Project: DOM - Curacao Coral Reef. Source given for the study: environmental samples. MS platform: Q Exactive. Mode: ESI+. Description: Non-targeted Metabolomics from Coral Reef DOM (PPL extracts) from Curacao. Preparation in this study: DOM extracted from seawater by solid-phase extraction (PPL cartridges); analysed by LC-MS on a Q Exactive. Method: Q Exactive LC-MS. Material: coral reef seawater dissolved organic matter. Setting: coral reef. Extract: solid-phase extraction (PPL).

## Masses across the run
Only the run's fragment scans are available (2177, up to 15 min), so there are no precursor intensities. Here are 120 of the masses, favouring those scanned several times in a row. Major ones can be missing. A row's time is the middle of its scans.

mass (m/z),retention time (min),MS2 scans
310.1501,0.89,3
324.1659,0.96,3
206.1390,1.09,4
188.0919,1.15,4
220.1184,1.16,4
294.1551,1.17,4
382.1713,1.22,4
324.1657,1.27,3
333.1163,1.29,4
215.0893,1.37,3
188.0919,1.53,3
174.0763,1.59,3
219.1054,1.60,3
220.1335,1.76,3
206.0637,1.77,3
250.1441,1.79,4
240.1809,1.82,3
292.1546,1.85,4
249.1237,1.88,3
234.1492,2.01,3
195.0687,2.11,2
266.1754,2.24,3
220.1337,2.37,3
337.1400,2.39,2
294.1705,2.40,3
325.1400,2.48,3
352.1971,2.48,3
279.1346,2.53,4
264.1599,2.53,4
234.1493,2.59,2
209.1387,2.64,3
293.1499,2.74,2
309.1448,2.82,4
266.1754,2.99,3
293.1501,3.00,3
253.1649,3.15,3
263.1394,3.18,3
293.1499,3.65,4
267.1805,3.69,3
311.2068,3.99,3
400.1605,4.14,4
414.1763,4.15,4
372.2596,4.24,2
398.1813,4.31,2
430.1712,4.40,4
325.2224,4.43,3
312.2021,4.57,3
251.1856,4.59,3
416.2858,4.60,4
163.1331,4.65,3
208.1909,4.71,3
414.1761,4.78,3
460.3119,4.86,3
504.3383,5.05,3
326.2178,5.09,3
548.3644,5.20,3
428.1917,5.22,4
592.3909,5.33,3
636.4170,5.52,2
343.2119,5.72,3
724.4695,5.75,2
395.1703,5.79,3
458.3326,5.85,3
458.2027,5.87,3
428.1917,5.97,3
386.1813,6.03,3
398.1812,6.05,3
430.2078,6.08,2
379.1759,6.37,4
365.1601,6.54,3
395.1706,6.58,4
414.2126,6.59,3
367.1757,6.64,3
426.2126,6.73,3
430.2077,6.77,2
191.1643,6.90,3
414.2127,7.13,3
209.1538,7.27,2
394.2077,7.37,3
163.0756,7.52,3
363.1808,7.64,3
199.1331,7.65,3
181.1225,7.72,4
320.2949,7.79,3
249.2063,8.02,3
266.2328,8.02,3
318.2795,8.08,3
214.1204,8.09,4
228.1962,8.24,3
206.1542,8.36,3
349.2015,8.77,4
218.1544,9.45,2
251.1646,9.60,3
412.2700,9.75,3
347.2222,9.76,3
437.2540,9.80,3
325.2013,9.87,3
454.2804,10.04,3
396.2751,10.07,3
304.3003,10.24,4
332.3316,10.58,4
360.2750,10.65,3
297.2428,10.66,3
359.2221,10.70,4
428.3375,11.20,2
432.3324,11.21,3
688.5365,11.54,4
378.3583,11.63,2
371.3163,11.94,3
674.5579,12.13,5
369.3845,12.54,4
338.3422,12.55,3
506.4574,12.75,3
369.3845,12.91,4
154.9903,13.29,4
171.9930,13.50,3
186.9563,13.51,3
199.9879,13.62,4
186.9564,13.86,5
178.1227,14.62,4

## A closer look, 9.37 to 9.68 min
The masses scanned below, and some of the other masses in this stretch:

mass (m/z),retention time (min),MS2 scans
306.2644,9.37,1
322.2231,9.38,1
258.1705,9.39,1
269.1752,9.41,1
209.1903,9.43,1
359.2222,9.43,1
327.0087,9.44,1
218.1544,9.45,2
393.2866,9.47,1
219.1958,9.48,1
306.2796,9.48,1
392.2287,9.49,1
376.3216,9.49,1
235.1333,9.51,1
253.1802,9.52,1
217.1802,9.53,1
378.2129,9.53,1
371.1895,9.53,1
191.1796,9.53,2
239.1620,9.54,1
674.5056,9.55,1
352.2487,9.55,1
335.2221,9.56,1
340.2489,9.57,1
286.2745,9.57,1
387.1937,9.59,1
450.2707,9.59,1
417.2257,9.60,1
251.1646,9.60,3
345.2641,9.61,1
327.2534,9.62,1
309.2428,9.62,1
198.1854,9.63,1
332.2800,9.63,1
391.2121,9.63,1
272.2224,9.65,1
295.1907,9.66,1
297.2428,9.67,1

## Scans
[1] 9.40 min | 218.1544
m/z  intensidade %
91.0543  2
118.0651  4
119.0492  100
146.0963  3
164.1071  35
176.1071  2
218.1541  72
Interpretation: Likely formula C14H19NO ([M+H]+, ion C14H20NO+). Likely class: Benzene and substituted derivatives.
Fragment ions: 218.1541 C14H20NO+ (precursor); 164.1071 C10H14NO+ loss of C4H6; 119.0492 C8H7O+ loss of C6H13N

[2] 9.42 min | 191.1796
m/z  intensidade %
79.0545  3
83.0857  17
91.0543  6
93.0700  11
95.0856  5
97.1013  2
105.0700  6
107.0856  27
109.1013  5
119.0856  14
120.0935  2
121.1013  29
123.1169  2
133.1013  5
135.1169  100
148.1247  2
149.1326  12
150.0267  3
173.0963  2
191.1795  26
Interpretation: Ion formula C14H23+; adduct and structure open.
Fragment ions: 191.1795 C14H23+ (precursor); 149.1326 C11H17+ loss of C3H6; 135.1169 C10H15+ loss of C4H8; 133.1013 C10H13+ loss of C4H10; 121.1013 C9H13+ loss of C5H10; 119.0856 C9H11+ loss of C5H12; 109.1013 C8H13+ loss of C6H10; 107.0856 C8H11+ loss of C6H12; 105.0700 C8H9+ loss of C6H14; 95.0856 C7H11+ loss of C7H12; 93.0700 C7H9+ loss of C7H14; 91.0543 C7H7+ loss of C7H16; 83.0857 C6H11+ loss of C8H12

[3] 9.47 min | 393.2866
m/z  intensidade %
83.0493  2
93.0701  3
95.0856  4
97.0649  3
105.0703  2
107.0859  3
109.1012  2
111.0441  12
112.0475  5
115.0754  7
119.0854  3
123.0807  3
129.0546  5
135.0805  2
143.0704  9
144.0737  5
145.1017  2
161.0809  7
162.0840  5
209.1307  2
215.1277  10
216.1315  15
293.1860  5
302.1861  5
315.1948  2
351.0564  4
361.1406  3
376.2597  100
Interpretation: Best ion formula, uncertain: C21H37N4O3+. This ion alone may not settle the call.
Fragment ions: 376.2597 C21H34N3O3+ loss of NH3; 293.1860 C16H25N2O3+ loss of C5H12N2; 143.0704 C7H11O3+; 129.0546 C6H9O3+; 115.0754 C6H11O2+; 111.0441 C6H7O2+

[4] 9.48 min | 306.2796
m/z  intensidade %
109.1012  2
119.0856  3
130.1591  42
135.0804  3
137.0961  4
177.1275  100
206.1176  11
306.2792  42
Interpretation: Likely formula C20H35NO ([M+H]+, ion C20H36NO+).
Ranked candidates for C20H35NO [M+H]+: 2-tert-butyl-6-[(dibutylamino)methyl]-4-methylphenol, CCCCN(CCCC)Cc1cc(C)cc(C(C)(C)C)c1O: 0.34; 2-tert-butyl-4-[(dibutylamino)methyl]-6-methylphenol, CCCCN(CCCC)Cc1cc(C)c(O)c(C(C)(C)C)c1: 0.04; none of these: 0.62
Fragment ions: 306.2792 C20H36NO+ (precursor); 177.1275 C12H17O+ loss of C8H19N; 130.1591 C8H20N+ loss of C12H16O

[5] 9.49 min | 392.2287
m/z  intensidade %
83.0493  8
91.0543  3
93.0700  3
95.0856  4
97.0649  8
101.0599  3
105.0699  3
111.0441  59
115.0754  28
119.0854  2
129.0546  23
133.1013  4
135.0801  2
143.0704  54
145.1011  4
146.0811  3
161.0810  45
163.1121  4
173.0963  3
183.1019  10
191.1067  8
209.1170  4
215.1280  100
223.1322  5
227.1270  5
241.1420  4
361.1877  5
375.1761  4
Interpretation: Likely formula C18H30O8 ([M+NH4]+, ion C18H34NO8+).
Ranked candidates for C18H30O8 [M+NH4]+: COC(=O)CCCCC(=O)OCCCCOC(=O)CCCCC(=O)OC: 0.31; none of these: 0.69
Fragment ions: 227.1270 C12H19O4+ loss of C6H15NO4; 215.1280 C11H19O4+ loss of C7H15NO4; 191.1067 C12H15O2+; 183.1019 C10H15O3+; 163.1121 C11H15O+; 161.0810 C7H13O4+; 143.0704 C7H11O3+; 129.0546 C6H9O3+; 115.0754 C6H11O2+; 111.0441 C6H7O2+; 97.0649 C6H9O+; 95.0856 C7H11+; 83.0493 C5H7O+

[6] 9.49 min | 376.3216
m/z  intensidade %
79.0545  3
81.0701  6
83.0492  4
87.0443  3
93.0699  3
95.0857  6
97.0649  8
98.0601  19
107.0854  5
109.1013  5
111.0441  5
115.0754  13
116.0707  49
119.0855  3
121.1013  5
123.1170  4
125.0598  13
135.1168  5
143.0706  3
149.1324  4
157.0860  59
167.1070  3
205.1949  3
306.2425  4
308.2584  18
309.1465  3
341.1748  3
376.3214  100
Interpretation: Best ion formula, uncertain: C24H42NO2+.
Fragment ions: 376.3214 C24H42NO2+ (precursor); 308.2584 C19H34NO2+ loss of C5H8; 306.2425 C19H32NO2+ loss of C5H10; 205.1949 C15H25+ loss of C9H17NO2; 167.1070 C10H15O2+; 149.1324 C11H17+; 135.1168 C10H15+; 125.0598 C7H9O2+; 123.1170 C9H15+; 121.1013 C9H13+; 119.0855 C9H11+; 116.0707 C5H10NO2+; 115.0754 C6H11O2+; 111.0441 C6H7O2+; 109.1013 C8H13+; 107.0854 C8H11+; 98.0601 C5H8NO+; 97.0649 C6H9O+; 95.0857 C7H11+; 93.0699 C7H9+; 87.0443 C4H7O2+; 83.0492 C5H7O+; 81.0701 C6H9+; 79.0545 C6H7+

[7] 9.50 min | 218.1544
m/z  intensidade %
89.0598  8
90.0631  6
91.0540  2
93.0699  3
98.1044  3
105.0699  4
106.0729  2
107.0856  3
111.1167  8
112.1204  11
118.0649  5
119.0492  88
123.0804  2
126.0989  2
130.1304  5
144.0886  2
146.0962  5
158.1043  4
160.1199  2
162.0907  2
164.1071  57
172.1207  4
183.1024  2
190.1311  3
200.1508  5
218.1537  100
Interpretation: Likely formula C14H19NO ([M+H]+, ion C14H20NO+). Likely class: Benzene and substituted derivatives.
Fragment ions: 218.1537 C14H20NO+ (precursor); 164.1071 C10H14NO+ loss of C4H6; 146.0962 C10H12N+ loss of C4H8O; 119.0492 C8H7O+ loss of C6H13N; 118.0649 C8H8N+ loss of C6H12O; 111.1167 C8H15+ loss of C6H5NO; 105.0699 C8H9+ loss of C6H11NO

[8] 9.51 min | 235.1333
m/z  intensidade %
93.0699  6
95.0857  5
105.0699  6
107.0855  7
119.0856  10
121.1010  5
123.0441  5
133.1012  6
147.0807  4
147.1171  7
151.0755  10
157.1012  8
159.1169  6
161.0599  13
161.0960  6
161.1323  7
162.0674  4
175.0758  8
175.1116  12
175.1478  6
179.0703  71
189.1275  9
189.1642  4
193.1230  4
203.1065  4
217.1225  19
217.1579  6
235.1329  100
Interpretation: Likely formula C14H18O3 ([M+H]+, ion C14H19O3+).
Fragment ions: 235.1329 C14H19O3+ (precursor); 217.1225 C14H17O2+ loss of H2O; 203.1065 C13H15O2+ loss of CH4O; 193.1230 C12H17O2+ loss of C2H2O; 189.1275 C13H17O+ loss of CH2O2; 179.0703 C10H11O3+ loss of C4H8; 175.1116 C12H15O+ loss of C2H4O2; 175.0758 C11H11O2+ loss of C3H8O; 161.1323 C12H17+ loss of C2H2O3; 161.0960 C11H13O+ loss of C3H6O2; 161.0599 C10H9O2+ loss of C4H10O; 159.1169 C12H15+ loss of C2H4O3; 157.1012 C12H13+ loss of C2H6O3; 151.0755 C9H11O2+ loss of C5H8O; 147.1171 C11H15+ loss of C3H4O3; 147.0807 C10H11O+ loss of C4H8O2; 133.1012 C10H13+ loss of C4H6O3; 123.0441 C7H7O2+ loss of C7H12O; 121.1010 C9H13+ loss of C5H6O3; 119.0856 C9H11+ loss of C5H8O3; 107.0855 C8H11+ loss of C6H8O3; 105.0699 C8H9+ loss of C6H10O3; 95.0857 C7H11+ loss of C7H8O3; 93.0699 C7H9+ loss of C7H10O3

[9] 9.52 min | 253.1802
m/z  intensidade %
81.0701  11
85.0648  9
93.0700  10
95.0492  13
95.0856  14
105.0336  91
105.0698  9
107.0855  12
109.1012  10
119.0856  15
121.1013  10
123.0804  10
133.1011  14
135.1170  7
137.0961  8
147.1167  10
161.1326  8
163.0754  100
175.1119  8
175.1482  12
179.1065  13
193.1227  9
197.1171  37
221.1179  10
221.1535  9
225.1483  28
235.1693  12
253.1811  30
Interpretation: Likely formula C15H24O3 ([M+H]+, ion C15H25O3+).
Fragment ions: 253.1811 C15H25O3+ (precursor); 235.1693 C15H23O2+ loss of H2O; 225.1483 C13H21O3+ loss of C2H4; 221.1535 C14H21O2+ loss of CH4O; 197.1171 C11H17O3+ loss of C4H8; 193.1227 C12H17O2+ loss of C3H8O; 179.1065 C11H15O2+ loss of C4H10O; 175.1482 C13H19+ loss of C2H6O3; 175.1119 C12H15O+; 161.1326 C12H17+ loss of C3H8O3; 147.1167 C11H15+ loss of C4H10O3; 137.0961 C9H13O+ loss of C6H12O2; 135.1170 C10H15+ loss of C5H10O3; 133.1011 C10H13+ loss of C5H12O3; 123.0804 C8H11O+ loss of C7H14O2; 121.1013 C9H13+ loss of C6H12O3; 119.0856 C9H11+ loss of C6H14O3; 109.1012 C8H13+ loss of C7H12O3; 107.0855 C8H11+ loss of C7H14O3; 105.0698 C8H9+ loss of C7H16O3; 105.0336 C7H5O+; 95.0856 C7H11+ loss of C8H14O3; 95.0492 C6H7O+ loss of C9H18O2; 93.0700 C7H9+ loss of C8H16O3; 85.0648 C5H9O+ loss of C10H16O2; 81.0701 C6H9+ loss of C9H16O3

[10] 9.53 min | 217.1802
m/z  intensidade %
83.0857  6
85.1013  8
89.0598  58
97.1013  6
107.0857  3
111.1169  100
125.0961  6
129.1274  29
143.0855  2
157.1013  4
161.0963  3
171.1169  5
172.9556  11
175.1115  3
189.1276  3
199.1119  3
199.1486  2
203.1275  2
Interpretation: Likely formula C12H24O3 ([M+H]+, ion C12H25O3+).
Fragment ions: 129.1274 C8H17O+ loss of C4H8O2; 111.1169 C8H15+ loss of C4H10O3; 97.1013 C7H13+ loss of C5H12O3; 85.1013 C6H13+ loss of C6H12O3; 83.0857 C6H11+ loss of C6H14O3

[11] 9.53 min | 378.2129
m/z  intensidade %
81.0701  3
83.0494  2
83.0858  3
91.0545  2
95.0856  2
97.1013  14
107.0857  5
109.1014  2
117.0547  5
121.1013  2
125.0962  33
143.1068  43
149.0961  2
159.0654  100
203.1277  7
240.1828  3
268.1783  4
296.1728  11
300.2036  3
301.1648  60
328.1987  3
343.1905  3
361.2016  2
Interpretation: Likely formula C17H28O8 ([M+NH4]+, ion C17H32NO8+). Likely class: Glycerolipids.
Fragment ions: 301.1648 C15H25O6+ loss of C2H7NO2; 203.1277 C10H19O4+ loss of C7H13NO4; 159.0654 C7H11O4+; 143.1068 C8H15O2+; 125.0962 C8H13O+; 117.0547 C5H9O3+; 107.0857 C8H11+; 97.1013 C7H13+

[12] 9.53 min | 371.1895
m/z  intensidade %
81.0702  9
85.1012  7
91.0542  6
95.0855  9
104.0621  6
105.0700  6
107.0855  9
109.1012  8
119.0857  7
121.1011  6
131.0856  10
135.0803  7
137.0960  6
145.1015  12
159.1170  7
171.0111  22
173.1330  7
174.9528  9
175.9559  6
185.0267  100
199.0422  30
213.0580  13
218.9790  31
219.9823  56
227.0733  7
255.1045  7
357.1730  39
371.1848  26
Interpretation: Likely formula C19H30O5S ([M+H]+, ion C19H31O5S+).
Fragment ions: 371.1848 C19H31O5S+ (precursor); 357.1730 C18H29O5S+ loss of CH2; 255.1045 C13H19O3S+ loss of C6H12O2; 227.0733 C11H15O3S+ loss of C8H16O2; 213.0580 C10H13O3S+ loss of C9H18O2; 199.0422 C9H11O3S+ loss of C10H20O2; 185.0267 C8H9O3S+ loss of C11H22O2; 173.1330 C13H17+ loss of C6H14O5S; 171.0111 C7H7O3S+; 159.1170 C12H15+; 145.1015 C11H13+; 137.0960 C9H13O+; 135.0803 C9H11O+; 131.0856 C10H11+; 121.1011 C9H13+; 119.0857 C9H11+; 109.1012 C8H13+; 107.0855 C8H11+; 105.0700 C8H9+; 95.0855 C7H11+; 91.0542 C7H7+; 85.1012 C6H13+; 81.0702 C6H9+

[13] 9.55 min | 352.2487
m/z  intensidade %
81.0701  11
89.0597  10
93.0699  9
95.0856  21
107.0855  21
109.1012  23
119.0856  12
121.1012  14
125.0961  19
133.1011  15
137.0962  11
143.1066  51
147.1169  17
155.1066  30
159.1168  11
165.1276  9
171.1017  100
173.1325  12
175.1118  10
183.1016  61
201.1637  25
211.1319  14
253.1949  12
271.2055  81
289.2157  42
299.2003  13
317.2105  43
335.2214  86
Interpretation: Likely formula C20H30O4 ([M+NH4]+, ion C20H34NO4+).
Fragment ions: 335.2214 C20H31O4+ loss of NH3; 317.2105 C20H29O3+ loss of H2O + NH3; 299.2003 C20H27O2+ loss of 2 H2O + NH3; 289.2157 C19H29O2+ loss of CH5NO2; 271.2055 C19H27O+; 253.1949 C19H25+; 201.1637 C15H21+ loss of C5H13NO4; 183.1016 C10H15O3+ loss of C10H19NO; 175.1118 C12H15O+ loss of C8H19NO3; 173.1325 C13H17+ loss of C7H17NO4; 171.1017 C9H15O3+ loss of C11H19NO; 165.1276 C11H17O+ loss of C9H17NO3; 159.1168 C12H15+ loss of C8H19NO4; 155.1066 C9H15O2+ loss of C11H19NO2; 147.1169 C11H15+; 143.1066 C8H15O2+; 137.0962 C9H13O+; 133.1011 C10H13+; 125.0961 C8H13O+; 121.1012 C9H13+; 119.0856 C9H11+; 109.1012 C8H13+; 107.0855 C8H11+; 95.0856 C7H11+; 93.0699 C7H9+; 81.0701 C6H9+

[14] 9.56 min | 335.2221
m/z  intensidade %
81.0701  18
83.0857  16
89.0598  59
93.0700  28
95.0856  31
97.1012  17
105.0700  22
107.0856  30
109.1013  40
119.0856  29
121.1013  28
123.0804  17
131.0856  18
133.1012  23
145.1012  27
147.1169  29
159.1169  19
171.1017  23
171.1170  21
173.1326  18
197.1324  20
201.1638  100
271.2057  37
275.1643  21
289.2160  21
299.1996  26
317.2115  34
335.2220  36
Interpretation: Elutes with scan 13, and the two masses fit one molecule, C20H30O4, as [M+NH4]+ there and [M+H]+ here. So this ion is probably C20H31O4+.
Fragment ions: 335.2220 C20H31O4+ (precursor); 317.2115 C20H29O3+ loss of H2O; 289.2160 C19H29O2+ loss of CH2O2; 275.1643 C17H23O3+ loss of C3H8O; 271.2057 C19H27O+ loss of CH2O2 + H2O; 201.1638 C15H21+ loss of C5H10O4; 173.1326 C13H17+ loss of C7H14O4; 171.1170 C13H15+ loss of C7H16O4; 171.1017 C9H15O3+ loss of C11H16O; 159.1169 C12H15+ loss of C8H16O4; 147.1169 C11H15+ loss of C9H16O4; 145.1012 C11H13+ loss of C9H18O4; 133.1012 C10H13+; 131.0856 C10H11+; 123.0804 C8H11O+; 121.1013 C9H13+; 119.0856 C9H11+; 109.1013 C8H13+; 107.0856 C8H11+; 105.0700 C8H9+; 97.1012 C7H13+; 95.0856 C7H11+; 93.0700 C7H9+; 83.0857 C6H11+; 81.0701 C6H9+

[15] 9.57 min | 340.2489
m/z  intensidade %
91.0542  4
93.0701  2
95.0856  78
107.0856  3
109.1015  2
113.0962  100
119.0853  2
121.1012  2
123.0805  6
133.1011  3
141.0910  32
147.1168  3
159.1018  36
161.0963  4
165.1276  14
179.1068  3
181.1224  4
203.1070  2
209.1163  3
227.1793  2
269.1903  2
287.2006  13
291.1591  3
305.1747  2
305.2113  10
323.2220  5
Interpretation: Likely formula C19H30O4 ([M+NH4]+, ion C19H34NO4+).
Fragment ions: 323.2220 C19H31O4+ loss of NH3; 305.2113 C19H29O3+ loss of H2O + NH3; 287.2006 C19H27O2+ loss of 2 H2O + NH3; 181.1224 C11H17O2+ loss of C8H17NO2; 165.1276 C11H17O+ loss of C8H17NO3; 159.1018 C8H15O3+ loss of C11H19NO; 141.0910 C8H13O2+ loss of C11H21NO2; 123.0805 C8H11O+; 113.0962 C7H13O+; 95.0856 C7H11+

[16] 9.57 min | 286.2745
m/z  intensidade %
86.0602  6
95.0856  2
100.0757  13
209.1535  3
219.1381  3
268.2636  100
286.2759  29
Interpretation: Likely formula C17H35NO2 ([M+H]+, ion C17H36NO2+).
Fragment ions: 286.2759 C17H36NO2+ (precursor); 268.2636 C17H34NO+ loss of H2O; 100.0757 C5H10NO+ loss of C12H26O; 86.0602 C4H8NO+

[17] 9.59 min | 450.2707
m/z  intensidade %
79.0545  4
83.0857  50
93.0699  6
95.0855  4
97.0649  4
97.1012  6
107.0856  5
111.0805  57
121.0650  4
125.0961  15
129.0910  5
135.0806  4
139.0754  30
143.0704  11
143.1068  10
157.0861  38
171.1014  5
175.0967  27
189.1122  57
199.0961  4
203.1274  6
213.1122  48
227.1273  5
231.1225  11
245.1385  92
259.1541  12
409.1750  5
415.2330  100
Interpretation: Likely formula C21H36O9 ([M+NH4]+, ion C21H40NO9+). Likely class: Glycerolipids.
Fragment ions: 415.2330 C21H35O8+ loss of H2O + NH3; 259.1541 C13H23O5+ loss of C8H17NO4; 245.1385 C12H21O5+; 231.1225 C11H19O5+; 227.1273 C12H19O4+; 213.1122 C11H17O4+; 203.1274 C10H19O4+; 199.0961 C10H15O4+; 189.1122 C9H17O4+; 175.0967 C8H15O4+; 171.1014 C9H15O3+; 157.0861 C8H13O3+; 143.1068 C8H15O2+; 143.0704 C7H11O3+; 139.0754 C8H11O2+; 135.0806 C9H11O+; 129.0910 C7H13O2+; 125.0961 C8H13O+; 121.0650 C8H9O+; 111.0805 C7H11O+; 107.0856 C8H11+; 97.1012 C7H13+; 97.0649 C6H9O+; 95.0855 C7H11+; 93.0699 C7H9+; 83.0857 C6H11+; 79.0545 C6H7+

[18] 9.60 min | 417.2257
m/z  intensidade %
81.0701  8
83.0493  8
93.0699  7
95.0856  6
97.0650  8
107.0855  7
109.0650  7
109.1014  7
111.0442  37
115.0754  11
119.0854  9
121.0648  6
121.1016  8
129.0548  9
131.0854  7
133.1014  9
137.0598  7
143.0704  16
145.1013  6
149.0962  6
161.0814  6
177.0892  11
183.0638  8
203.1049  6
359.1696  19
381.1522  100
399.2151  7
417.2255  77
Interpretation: Likely formula C22H34O6 ([M+Na]+, ion C22H34NaO6+).

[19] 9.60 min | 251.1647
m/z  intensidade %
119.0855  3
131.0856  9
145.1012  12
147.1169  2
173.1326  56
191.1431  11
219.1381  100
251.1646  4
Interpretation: Ion formula C15H23O3+; adduct and structure open.
Fragment ions: 251.1646 C15H23O3+ (precursor); 219.1381 C14H19O2+ loss of CH4O; 191.1431 C13H19O+ loss of C2H4O2; 173.1326 C13H17+ loss of C2H6O3; 145.1012 C11H13+ loss of C4H10O3; 131.0856 C10H11+ loss of C5H12O3

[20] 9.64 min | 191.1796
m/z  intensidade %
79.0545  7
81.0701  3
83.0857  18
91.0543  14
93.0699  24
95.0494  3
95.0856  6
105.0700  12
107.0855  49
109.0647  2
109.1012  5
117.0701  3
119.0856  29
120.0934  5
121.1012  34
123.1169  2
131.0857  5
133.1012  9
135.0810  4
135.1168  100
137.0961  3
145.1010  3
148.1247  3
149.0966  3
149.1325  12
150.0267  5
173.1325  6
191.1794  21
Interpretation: Ion formula C14H23+; adduct and structure open. May be an in-source fragment.
Fragment ions: 191.1794 C14H23+ (precursor); 149.1325 C11H17+ loss of C3H6; 135.1168 C10H15+ loss of C4H8; 133.1012 C10H13+ loss of C4H10; 121.1012 C9H13+ loss of C5H10; 119.0856 C9H11+ loss of C5H12; 109.1012 C8H13+ loss of C6H10; 107.0855 C8H11+ loss of C6H12; 105.0700 C8H9+ loss of C6H14; 95.0856 C7H11+ loss of C7H12; 93.0699 C7H9+ loss of C7H14; 91.0543 C7H7+ loss of C7H16; 83.0857 C6H11+ loss of C8H12; 79.0545 C6H7+ loss of C8H16

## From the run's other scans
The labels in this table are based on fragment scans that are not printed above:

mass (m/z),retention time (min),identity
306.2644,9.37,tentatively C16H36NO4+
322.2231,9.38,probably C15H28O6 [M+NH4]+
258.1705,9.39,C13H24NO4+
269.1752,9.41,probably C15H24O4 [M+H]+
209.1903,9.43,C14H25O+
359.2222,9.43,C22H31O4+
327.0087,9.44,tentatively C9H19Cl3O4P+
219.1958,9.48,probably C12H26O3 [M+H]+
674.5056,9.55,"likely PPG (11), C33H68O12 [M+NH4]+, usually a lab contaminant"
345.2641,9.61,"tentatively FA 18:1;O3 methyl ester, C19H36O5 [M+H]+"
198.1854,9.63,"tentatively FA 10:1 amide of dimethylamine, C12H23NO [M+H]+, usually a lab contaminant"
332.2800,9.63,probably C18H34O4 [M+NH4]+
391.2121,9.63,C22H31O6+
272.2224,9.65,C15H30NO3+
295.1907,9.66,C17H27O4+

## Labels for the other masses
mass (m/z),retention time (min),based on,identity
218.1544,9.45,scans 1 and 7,probably C14H19NO [M+H]+
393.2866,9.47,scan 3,tentatively C21H37N4O3+
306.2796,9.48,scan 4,probably C20H35NO [M+H]+
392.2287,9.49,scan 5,probably C18H30O8 [M+NH4]+
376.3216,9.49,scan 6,tentatively C24H42NO2+
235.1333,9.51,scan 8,probably C14H18O3 [M+H]+
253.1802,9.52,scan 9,probably C15H24O3 [M+H]+
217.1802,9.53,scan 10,probably C12H24O3 [M+H]+
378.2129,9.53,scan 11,probably C17H28O8 [M+NH4]+
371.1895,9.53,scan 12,probably C19H30O5S [M+H]+
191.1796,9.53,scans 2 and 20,C14H23+
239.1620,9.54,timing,probably [M+Na]+ of the molecule that gives 217.1802 (C12H24O3)
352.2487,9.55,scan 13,probably C20H30O4 [M+NH4]+
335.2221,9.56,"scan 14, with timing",probably [M+H]+ of the molecule that gives 352.2487 (C20H30O4)
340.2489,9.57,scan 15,probably C19H30O4 [M+NH4]+
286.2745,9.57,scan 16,probably C17H35NO2 [M+H]+
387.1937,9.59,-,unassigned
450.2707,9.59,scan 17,probably C21H36O9 [M+NH4]+
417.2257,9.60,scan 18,probably C22H34O6 [M+Na]+
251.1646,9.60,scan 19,C15H23O3+
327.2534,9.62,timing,probably [M+H-H2O]+ of the molecule that gives 345.2641 (tentatively FA 18:1;O3 methyl ester)
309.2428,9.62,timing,probably [M+H-2H2O]+ of the molecule that gives 345.2641 (tentatively FA 18:1;O3 methyl ester)
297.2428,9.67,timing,probably [M+H-H2O]+ of the molecule that gives 332.2800 (C18H34O4)

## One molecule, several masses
- At 9.53 min, 2 masses probably come from one molecule, C12H24O3: 217.1802 [M+H]+ and 239.1620 [M+Na]+.
- At 9.55 min, 2 masses probably come from one molecule, C20H30O4: 352.2487 [M+NH4]+ and 335.2221 [M+H]+.
- At 9.61 min, 3 masses probably come from one molecule, tentatively FA 18:1;O3 methyl ester (C19H36O5): 345.2641 [M+H]+, 327.2534 [M+H-H2O]+ and 309.2428 [M+H-2H2O]+.
- At 9.63 min, 2 masses probably come from one molecule, C18H34O4: 332.2800 [M+NH4]+ and 297.2428 [M+H-H2O]+.